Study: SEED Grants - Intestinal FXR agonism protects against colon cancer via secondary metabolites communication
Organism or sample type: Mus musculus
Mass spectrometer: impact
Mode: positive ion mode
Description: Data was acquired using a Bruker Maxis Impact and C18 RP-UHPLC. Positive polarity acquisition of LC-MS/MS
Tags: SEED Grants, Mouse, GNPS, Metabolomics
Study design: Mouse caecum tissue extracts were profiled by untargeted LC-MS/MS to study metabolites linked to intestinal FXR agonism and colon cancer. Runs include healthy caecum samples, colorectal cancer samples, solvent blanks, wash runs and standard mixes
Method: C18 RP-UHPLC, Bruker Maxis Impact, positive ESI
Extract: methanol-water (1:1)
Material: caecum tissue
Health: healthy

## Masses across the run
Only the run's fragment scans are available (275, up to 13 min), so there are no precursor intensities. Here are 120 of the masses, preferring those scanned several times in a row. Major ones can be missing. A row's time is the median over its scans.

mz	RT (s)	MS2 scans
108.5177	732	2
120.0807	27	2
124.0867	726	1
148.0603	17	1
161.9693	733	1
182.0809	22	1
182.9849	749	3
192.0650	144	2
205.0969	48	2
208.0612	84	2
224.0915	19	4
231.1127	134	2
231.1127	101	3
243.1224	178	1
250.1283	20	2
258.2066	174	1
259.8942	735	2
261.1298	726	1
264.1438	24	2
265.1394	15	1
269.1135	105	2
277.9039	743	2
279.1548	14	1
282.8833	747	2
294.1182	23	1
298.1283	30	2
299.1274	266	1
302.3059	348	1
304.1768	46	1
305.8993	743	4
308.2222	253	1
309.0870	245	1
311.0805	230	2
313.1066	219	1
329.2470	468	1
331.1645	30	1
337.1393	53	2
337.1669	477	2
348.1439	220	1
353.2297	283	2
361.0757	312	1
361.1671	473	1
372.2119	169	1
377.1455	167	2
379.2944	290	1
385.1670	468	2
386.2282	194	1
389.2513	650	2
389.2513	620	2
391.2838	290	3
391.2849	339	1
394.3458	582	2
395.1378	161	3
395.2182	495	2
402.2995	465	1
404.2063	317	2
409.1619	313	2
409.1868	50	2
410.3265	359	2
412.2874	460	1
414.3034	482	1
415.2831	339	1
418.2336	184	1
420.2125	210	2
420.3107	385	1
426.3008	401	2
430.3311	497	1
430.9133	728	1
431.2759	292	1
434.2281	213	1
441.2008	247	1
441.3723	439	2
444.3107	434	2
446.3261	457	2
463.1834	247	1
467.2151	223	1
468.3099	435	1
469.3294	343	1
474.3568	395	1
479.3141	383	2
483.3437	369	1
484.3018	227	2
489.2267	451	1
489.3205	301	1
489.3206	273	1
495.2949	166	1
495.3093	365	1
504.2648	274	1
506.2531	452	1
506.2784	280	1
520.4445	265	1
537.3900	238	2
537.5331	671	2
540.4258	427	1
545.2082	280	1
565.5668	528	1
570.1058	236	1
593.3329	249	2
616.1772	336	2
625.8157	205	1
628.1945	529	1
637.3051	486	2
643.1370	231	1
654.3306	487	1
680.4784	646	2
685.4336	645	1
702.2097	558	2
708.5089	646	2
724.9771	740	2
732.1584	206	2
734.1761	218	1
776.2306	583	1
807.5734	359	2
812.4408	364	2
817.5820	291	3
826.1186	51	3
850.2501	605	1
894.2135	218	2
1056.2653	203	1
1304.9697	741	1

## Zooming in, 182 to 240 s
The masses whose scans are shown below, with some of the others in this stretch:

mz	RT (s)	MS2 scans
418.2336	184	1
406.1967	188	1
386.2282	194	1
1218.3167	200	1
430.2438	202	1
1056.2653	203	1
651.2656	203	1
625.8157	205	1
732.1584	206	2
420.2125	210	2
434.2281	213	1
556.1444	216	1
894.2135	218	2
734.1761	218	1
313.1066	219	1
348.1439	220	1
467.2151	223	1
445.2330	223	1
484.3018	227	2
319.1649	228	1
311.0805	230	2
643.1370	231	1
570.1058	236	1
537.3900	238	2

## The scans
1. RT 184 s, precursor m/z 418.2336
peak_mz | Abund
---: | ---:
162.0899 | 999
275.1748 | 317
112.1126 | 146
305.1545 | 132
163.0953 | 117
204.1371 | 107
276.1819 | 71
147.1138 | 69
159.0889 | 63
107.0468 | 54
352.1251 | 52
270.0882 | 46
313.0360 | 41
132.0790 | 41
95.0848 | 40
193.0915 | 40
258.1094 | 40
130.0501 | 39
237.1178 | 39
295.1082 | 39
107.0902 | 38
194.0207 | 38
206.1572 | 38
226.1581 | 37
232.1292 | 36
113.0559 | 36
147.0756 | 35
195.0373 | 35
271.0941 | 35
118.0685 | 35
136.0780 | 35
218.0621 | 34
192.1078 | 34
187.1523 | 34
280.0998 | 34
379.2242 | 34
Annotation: C22H32N3O5+; most likely C22H31N3O5 as [M+H]+. No structure assigned.

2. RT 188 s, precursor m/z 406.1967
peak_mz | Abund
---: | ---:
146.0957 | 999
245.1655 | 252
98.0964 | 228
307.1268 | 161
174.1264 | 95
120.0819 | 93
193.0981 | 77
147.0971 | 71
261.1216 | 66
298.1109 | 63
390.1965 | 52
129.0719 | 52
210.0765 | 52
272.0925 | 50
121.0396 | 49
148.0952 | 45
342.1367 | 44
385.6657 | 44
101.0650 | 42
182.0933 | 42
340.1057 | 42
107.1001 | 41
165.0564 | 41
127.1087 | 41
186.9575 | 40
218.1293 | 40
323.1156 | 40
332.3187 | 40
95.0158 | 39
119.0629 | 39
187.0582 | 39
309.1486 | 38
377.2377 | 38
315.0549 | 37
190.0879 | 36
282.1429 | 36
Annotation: C20H28N3O6+; most likely C20H27N3O6 as [M+H]+. No structure assigned. Estimated probability 0.84. Class: Carboxylic acids and derivatives.
Chance of each structure for C20H27N3O6 [M+H]+:
- Febarbamate, CCCCOCC(CN1C(=O)NC(=O)C(CC)(c2ccccc2)C1=O)OC(N)=O, p=47%
- CC(C)(C)OC(=O)N1CC(c2ccccc2)CC1C(=O)NC(CC(N)=O)C(=O)O (in silico), p=5%
- not listed, p=48%
Fragment ions:
- 98.0964 C6H12N+
- 121.0396 C6H5N2O+
- 146.0957 C10H12N+
- 210.0765 C10H12NO4+
- 218.1293 C12H16N3O+
- 245.1655 C15H21N2O+

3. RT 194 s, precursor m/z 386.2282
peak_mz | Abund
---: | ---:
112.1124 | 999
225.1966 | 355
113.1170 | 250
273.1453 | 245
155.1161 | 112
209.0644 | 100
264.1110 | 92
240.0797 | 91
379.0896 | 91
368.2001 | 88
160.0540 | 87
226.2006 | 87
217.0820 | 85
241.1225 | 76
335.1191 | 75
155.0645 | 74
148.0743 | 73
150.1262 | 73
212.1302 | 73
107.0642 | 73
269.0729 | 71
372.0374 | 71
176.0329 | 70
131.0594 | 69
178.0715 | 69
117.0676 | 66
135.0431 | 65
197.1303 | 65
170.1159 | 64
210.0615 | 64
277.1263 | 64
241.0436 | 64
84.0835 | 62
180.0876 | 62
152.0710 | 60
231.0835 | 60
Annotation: Ion formula probably C18H32N3O6+. A better scan would help confirm this. Estimated probability 0.72.
Fragment ions:
- 112.1124 C7H14N+
- 131.0594 C8H7N2+
- 135.0431 C8H7O2+
- 152.0710 C8H10NO2+
- 178.0715 C6H12NO5+
- 217.0820 C8H13N2O5+
- 225.1966 C13H25N2O+
- 241.1225 C16H17O2+

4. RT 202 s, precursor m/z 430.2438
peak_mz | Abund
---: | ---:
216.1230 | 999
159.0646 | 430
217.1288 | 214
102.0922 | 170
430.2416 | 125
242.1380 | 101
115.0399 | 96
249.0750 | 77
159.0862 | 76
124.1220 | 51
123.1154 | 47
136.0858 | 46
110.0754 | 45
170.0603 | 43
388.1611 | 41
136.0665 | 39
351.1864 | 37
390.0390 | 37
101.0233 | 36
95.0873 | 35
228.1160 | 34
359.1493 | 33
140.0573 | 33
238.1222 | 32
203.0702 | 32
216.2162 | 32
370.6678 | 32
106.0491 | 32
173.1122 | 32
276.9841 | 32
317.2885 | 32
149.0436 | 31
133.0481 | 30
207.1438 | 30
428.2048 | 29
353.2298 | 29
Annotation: Ion formula probably C21H36NO8+. A better scan would help confirm this. Estimated probability 0.77.
Fragment ions:
- 159.0646 C7H11O4+
- 170.0603 C11H8NO+
- 216.1230 C10H18NO4+
- 242.1380 C12H20NO4+
- 430.2416 C21H36NO8+ precursor

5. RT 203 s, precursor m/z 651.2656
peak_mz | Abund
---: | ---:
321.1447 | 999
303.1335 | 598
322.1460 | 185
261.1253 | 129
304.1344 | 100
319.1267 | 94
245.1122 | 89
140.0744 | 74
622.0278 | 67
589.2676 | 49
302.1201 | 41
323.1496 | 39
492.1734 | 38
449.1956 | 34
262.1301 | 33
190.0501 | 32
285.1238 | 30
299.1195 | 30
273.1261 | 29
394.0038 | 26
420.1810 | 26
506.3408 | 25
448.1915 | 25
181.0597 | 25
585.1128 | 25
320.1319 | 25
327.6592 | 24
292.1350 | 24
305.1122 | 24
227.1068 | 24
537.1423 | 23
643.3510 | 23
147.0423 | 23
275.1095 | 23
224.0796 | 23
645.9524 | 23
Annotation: Ion formula probably C33H39N4O10+. Estimated probability 0.64.
Fragment ions:
- 245.1122 C10H17N2O5+
- 261.1253 C17H15N3+•
- 303.1335 C16H19N2O4+
- 321.1447 C16H21N2O5+

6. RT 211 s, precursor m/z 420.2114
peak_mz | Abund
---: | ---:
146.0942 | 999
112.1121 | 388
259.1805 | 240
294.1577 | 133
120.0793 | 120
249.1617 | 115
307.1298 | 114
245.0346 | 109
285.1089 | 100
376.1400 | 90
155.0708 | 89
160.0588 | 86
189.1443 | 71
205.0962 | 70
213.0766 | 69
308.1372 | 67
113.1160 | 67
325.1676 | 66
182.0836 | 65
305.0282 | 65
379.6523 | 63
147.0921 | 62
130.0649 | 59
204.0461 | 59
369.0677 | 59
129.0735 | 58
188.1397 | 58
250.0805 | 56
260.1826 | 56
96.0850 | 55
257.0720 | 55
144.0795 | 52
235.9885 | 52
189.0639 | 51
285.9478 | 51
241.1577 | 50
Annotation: Low-mass fragments fit 130.0649 C9H8N+, 112.1121 C7H14N+. No formula scored well. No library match.

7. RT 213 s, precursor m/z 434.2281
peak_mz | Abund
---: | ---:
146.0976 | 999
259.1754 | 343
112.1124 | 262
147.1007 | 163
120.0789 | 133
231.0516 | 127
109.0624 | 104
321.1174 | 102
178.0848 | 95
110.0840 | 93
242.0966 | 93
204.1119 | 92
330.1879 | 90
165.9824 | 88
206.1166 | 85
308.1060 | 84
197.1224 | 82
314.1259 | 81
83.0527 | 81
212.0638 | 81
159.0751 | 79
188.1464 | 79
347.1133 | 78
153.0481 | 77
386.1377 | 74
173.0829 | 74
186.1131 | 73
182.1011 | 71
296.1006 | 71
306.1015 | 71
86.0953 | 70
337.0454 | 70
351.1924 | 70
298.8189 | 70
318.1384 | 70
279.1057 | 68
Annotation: Ion formula probably C22H32N3O6+.

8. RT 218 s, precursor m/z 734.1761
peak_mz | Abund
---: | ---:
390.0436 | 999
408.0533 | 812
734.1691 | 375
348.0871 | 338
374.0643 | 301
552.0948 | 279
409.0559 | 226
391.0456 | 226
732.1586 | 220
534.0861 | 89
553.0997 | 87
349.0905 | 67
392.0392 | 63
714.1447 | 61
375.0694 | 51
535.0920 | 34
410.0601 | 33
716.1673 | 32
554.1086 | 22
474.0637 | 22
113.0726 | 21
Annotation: No formula scored well. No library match.

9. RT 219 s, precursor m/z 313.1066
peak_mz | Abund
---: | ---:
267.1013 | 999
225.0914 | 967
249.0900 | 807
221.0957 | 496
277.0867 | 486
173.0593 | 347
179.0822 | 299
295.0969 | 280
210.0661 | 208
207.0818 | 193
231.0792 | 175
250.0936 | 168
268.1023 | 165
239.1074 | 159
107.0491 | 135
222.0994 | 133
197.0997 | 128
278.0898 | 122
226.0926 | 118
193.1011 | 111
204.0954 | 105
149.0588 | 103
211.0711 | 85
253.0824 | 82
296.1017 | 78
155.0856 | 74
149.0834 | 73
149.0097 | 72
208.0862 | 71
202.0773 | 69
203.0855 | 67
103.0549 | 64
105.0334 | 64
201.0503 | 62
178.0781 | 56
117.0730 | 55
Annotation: C18H17O5+; most likely C18H16O5 as [M+H]+. No structure assigned. Estimated probability 0.88.
Fragment ions:
- 103.0549 C8H7+
- 105.0334 C7H5O+
- 107.0491 C7H7O+
- 149.0588 C9H9O2+
- 155.0856 C12H11+
- 173.0593 C11H9O2+
- 193.1011 C15H13+
- 203.0855 C16H11+
- 221.0957 C16H13O+
- 225.0914 C15H13O2+
- 231.0792 C17H11O+
- 249.0900 C17H13O2+
- 267.1013 C17H15O3+
- 295.0969 C18H15O4+

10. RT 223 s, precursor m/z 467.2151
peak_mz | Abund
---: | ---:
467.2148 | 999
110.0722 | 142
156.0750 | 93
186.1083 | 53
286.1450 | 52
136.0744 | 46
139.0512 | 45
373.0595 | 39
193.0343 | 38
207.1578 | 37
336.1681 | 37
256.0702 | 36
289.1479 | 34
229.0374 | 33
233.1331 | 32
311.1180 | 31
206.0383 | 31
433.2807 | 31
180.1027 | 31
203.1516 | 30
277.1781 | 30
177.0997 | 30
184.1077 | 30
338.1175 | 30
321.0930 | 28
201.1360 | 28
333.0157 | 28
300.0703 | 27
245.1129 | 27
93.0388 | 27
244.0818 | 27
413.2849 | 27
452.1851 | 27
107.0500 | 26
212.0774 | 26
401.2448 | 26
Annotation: [M+Na]+ of C24H32N2O6; best candidate, uncertain: JBIR-94, COc1cc(CCC(=O)NCCCCNC(=O)CCc2ccc(O)c(OC)c2)ccc1O. Estimated probability 0.52. Class: Phenols. Another ion of the same compound would help confirm this.
Fragment ions:
- 177.0997 C8H14N2NaO+
- 193.0343 C7H8NNaO4+•
- 201.1360 C11H18N2Na+
- 203.1516 C11H20N2Na+
- 207.1578 C10H23O4+
- 233.1331 C18H17+
- 244.0818 C10H14NO6+
- 245.1129 C10H17N2O5+
- 256.0702 C13H13NaO4+•
- 277.1781 C15H26NaO3+
- 300.0703 C13H13N2NaO5+•
- 311.1180 C21H15N2O+
- 467.2148 C24H32N2NaO6+ precursor

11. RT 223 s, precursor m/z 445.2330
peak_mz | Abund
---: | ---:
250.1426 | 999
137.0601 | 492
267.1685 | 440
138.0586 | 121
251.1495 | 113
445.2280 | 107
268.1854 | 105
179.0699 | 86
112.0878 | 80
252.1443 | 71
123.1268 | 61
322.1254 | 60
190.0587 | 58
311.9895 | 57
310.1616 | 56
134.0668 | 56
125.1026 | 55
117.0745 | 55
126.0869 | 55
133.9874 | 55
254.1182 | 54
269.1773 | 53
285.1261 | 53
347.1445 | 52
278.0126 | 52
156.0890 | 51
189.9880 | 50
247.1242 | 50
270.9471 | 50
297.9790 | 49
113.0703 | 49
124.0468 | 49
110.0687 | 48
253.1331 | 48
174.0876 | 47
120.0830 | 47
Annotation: Comes out with scan 10, and the two masses fit one molecule, C24H32N2O6, as [M+Na]+ there and [M+H]+ here. That would make the ion C24H33N2O6+.
Chance of each structure for C24H32N2O6 [M+H]+:
- JBIR-94, COc1cc(CCC(=O)NCCCCNC(=O)CCc2ccc(O)c(OC)c2)ccc1O, p=40%
- not listed, p=60%
Fragment ions:
- 113.0703 C5H9N2O+
- 137.0601 C8H9O2+
- 179.0699 C10H11O3+
- 250.1426 C14H20NO3+
- 251.1495 C11H23O6+
- 253.1331 C16H17N2O+
- 254.1182 C16H16NO2+
- 285.1261 C21H17O+
- 445.2280 C24H33N2O6+ precursor

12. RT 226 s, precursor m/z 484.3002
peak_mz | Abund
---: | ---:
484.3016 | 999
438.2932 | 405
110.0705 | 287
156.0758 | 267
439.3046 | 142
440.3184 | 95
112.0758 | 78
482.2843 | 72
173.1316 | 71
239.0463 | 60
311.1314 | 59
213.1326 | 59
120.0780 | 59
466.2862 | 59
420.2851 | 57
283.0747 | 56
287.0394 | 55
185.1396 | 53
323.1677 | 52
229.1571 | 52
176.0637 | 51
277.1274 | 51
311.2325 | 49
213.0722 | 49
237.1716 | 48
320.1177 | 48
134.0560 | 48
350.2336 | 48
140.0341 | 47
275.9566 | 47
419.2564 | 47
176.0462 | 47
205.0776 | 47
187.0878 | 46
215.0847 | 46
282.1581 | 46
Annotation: Losses from the precursor: CH2O2 + H2O to 420.2851. Low-mass fragments fit 173.1316 C13H17+, 140.0341 C6H6NO3+, 112.0758 C6H10NO+. No formula scored well. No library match.

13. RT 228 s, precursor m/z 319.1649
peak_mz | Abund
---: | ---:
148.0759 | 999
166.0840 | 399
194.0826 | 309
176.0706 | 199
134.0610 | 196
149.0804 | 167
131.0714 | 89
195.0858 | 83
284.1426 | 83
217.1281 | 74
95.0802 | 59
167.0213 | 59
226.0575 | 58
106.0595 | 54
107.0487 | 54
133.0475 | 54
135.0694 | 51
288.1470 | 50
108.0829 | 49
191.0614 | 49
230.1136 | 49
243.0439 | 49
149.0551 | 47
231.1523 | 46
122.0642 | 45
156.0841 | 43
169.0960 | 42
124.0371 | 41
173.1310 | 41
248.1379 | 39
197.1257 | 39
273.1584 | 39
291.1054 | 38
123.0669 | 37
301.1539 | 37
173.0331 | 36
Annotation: C17H23N2O4+; most likely C17H22N2O4 as [M+H]+. No structure assigned. A better scan would help confirm this. Estimated probability 0.75.
Fragment ions:
- 107.0487 C7H7O+
- 148.0759 C9H10NO+
- 149.0551 C4H9N2O4+
- 169.0960 C8H13N2O2+
- 176.0706 C10H10NO2+

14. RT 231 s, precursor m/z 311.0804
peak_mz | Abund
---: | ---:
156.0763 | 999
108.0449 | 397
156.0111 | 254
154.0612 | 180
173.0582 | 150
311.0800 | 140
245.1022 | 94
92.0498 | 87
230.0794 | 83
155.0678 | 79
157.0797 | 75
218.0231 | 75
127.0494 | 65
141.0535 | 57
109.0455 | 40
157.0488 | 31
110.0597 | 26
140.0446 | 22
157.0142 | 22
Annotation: [M+H]+ of C12H14N4O4S, probably Sulfadimethoxine, COc1cc(NS(=O)(=O)c2ccc(N)cc2)nc(OC)n1. Estimated probability 0.78. Class: Benzene and substituted derivatives.
Chance of each structure for C12H14N4O4S [M+H]+:
- Sulfadimethoxine, COc1cc(NS(=O)(=O)c2ccc(N)cc2)nc(OC)n1, p=78%
- sulphamoprine, COc1cc(OC)nc(NS(=O)(=O)c2ccc(N)cc2)n1, p=9%
- Sulfadoxine, COc1ncnc(NS(=O)(=O)c2ccc(N)cc2)c1OC, p=5%
- not listed, p=8%
Fragment ions:
- 92.0498 C6H6N+
- 108.0449 C6H6NO+
- 127.0494 C5H7N2O2+
- 141.0535 C7H9O3+
- 154.0612 C6H8N3O2+
- 156.0111 C6H6NO2S+
- 156.0763 C6H10N3O2+
- 173.0582 C9H7N3O+•
- 218.0231 C6H8N3O4S+
- 245.1022 C12H13N4O2+
- 311.0800 C12H15N4O4S+ precursor

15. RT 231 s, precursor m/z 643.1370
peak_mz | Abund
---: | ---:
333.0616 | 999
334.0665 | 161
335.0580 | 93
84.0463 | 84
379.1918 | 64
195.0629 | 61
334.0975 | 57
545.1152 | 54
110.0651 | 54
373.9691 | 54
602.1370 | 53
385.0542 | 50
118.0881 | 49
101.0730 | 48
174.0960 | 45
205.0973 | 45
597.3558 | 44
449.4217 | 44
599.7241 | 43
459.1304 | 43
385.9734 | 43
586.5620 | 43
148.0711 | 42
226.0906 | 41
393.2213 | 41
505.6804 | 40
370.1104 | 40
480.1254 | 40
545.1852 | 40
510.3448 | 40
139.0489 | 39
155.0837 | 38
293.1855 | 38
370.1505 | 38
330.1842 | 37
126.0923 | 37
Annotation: Elutes with scan 14, and together they fit one molecule, C12H14N4O4S, as [M+H]+ there and [2M+Na]+ here. So this ion is probably C24H28N8NaO8S2+.
Fragment ions:
- 148.0711 C4H10N3O3+
- 545.1852 C24H26N8NaO6+

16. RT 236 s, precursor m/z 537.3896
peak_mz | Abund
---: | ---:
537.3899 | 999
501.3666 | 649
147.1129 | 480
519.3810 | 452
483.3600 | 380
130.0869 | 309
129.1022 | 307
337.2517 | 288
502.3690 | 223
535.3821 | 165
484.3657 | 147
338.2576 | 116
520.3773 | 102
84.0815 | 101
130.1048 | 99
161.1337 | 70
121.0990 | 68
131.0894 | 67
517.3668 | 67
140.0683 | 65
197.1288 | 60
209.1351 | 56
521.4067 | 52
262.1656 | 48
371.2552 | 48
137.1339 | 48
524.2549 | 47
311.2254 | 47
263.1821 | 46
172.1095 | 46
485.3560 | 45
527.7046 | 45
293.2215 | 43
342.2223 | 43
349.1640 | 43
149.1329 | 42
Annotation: C30H53N2O6+; most likely C30H52N2O6 as [M+H]+. No structure assigned.

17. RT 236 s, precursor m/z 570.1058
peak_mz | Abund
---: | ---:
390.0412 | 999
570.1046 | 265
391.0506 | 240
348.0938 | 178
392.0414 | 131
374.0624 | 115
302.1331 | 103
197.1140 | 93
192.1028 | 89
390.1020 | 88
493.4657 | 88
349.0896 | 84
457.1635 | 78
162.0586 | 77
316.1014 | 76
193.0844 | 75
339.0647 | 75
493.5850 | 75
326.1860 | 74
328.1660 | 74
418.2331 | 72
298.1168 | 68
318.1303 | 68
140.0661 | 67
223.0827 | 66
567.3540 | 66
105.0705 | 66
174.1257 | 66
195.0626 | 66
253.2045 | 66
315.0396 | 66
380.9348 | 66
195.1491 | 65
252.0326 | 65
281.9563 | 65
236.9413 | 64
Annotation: Ion formula probably C27H24NO11S+. A better scan would help confirm this. Estimated probability 0.71.
Fragment ions:
- 105.0705 C8H9+
- 162.0586 C6H12NO2S+
- 252.0326 C11H10NO4S+
- 318.1303 C21H20NS+
- 349.0896 C21H17O3S+
- 390.0412 C21H12NO5S+
- 391.0506 C21H13NO5S+•
- 392.0414 C17H14NO8S+
- 570.1046 C27H24NO11S+ precursor

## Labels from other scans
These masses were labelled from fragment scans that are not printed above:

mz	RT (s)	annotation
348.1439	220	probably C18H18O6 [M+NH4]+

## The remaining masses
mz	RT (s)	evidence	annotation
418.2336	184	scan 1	probably C22H31N3O5 [M+H]+
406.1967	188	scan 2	probably C20H27N3O6 [M+H]+
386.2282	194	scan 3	tentatively C18H32N3O6+
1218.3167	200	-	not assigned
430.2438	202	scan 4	tentatively C21H36NO8+
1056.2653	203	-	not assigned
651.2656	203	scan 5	tentatively C33H39N4O10+
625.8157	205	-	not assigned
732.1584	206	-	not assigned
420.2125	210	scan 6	not assigned
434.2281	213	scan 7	tentatively C22H32N3O6+
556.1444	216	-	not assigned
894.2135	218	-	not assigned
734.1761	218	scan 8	not assigned
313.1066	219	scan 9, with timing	probably [M+H-H2O]+ of the molecule that gives 348.1439 (C18H18O6)
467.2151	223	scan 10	tentatively JBIR-94, C24H32N2O6 [M+Na]+
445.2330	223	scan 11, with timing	probably [M+H]+ of the molecule that gives 467.2151 (tentatively JBIR-94)
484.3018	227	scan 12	not assigned
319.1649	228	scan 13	probably C17H22N2O4 [M+H]+
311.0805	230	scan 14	likely Sulfadimethoxine, C12H14N4O4S [M+H]+, often an added standard
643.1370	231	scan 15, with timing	probably [2M+Na]+ of the molecule that gives 311.0805 (likely Sulfadimethoxine), often an added standard
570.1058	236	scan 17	tentatively C27H24NO11S+
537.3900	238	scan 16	probably C30H52N2O6 [M+H]+

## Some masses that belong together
- At 220 s, 2 masses probably come from one molecule, C18H18O6: 348.1439 [M+NH4]+ and 313.1066 [M+H-H2O]+.
- At 223 s, 2 masses probably come from one molecule, tentatively JBIR-94 (C24H32N2O6): 467.2151 [M+Na]+ and 445.2330 [M+H]+.
- At 230 s, 2 masses probably come from one molecule, likely Sulfadimethoxine (C12H14N4O4S), often an added standard: 311.0805 [M+H]+ and 643.1370 [2M+Na]+.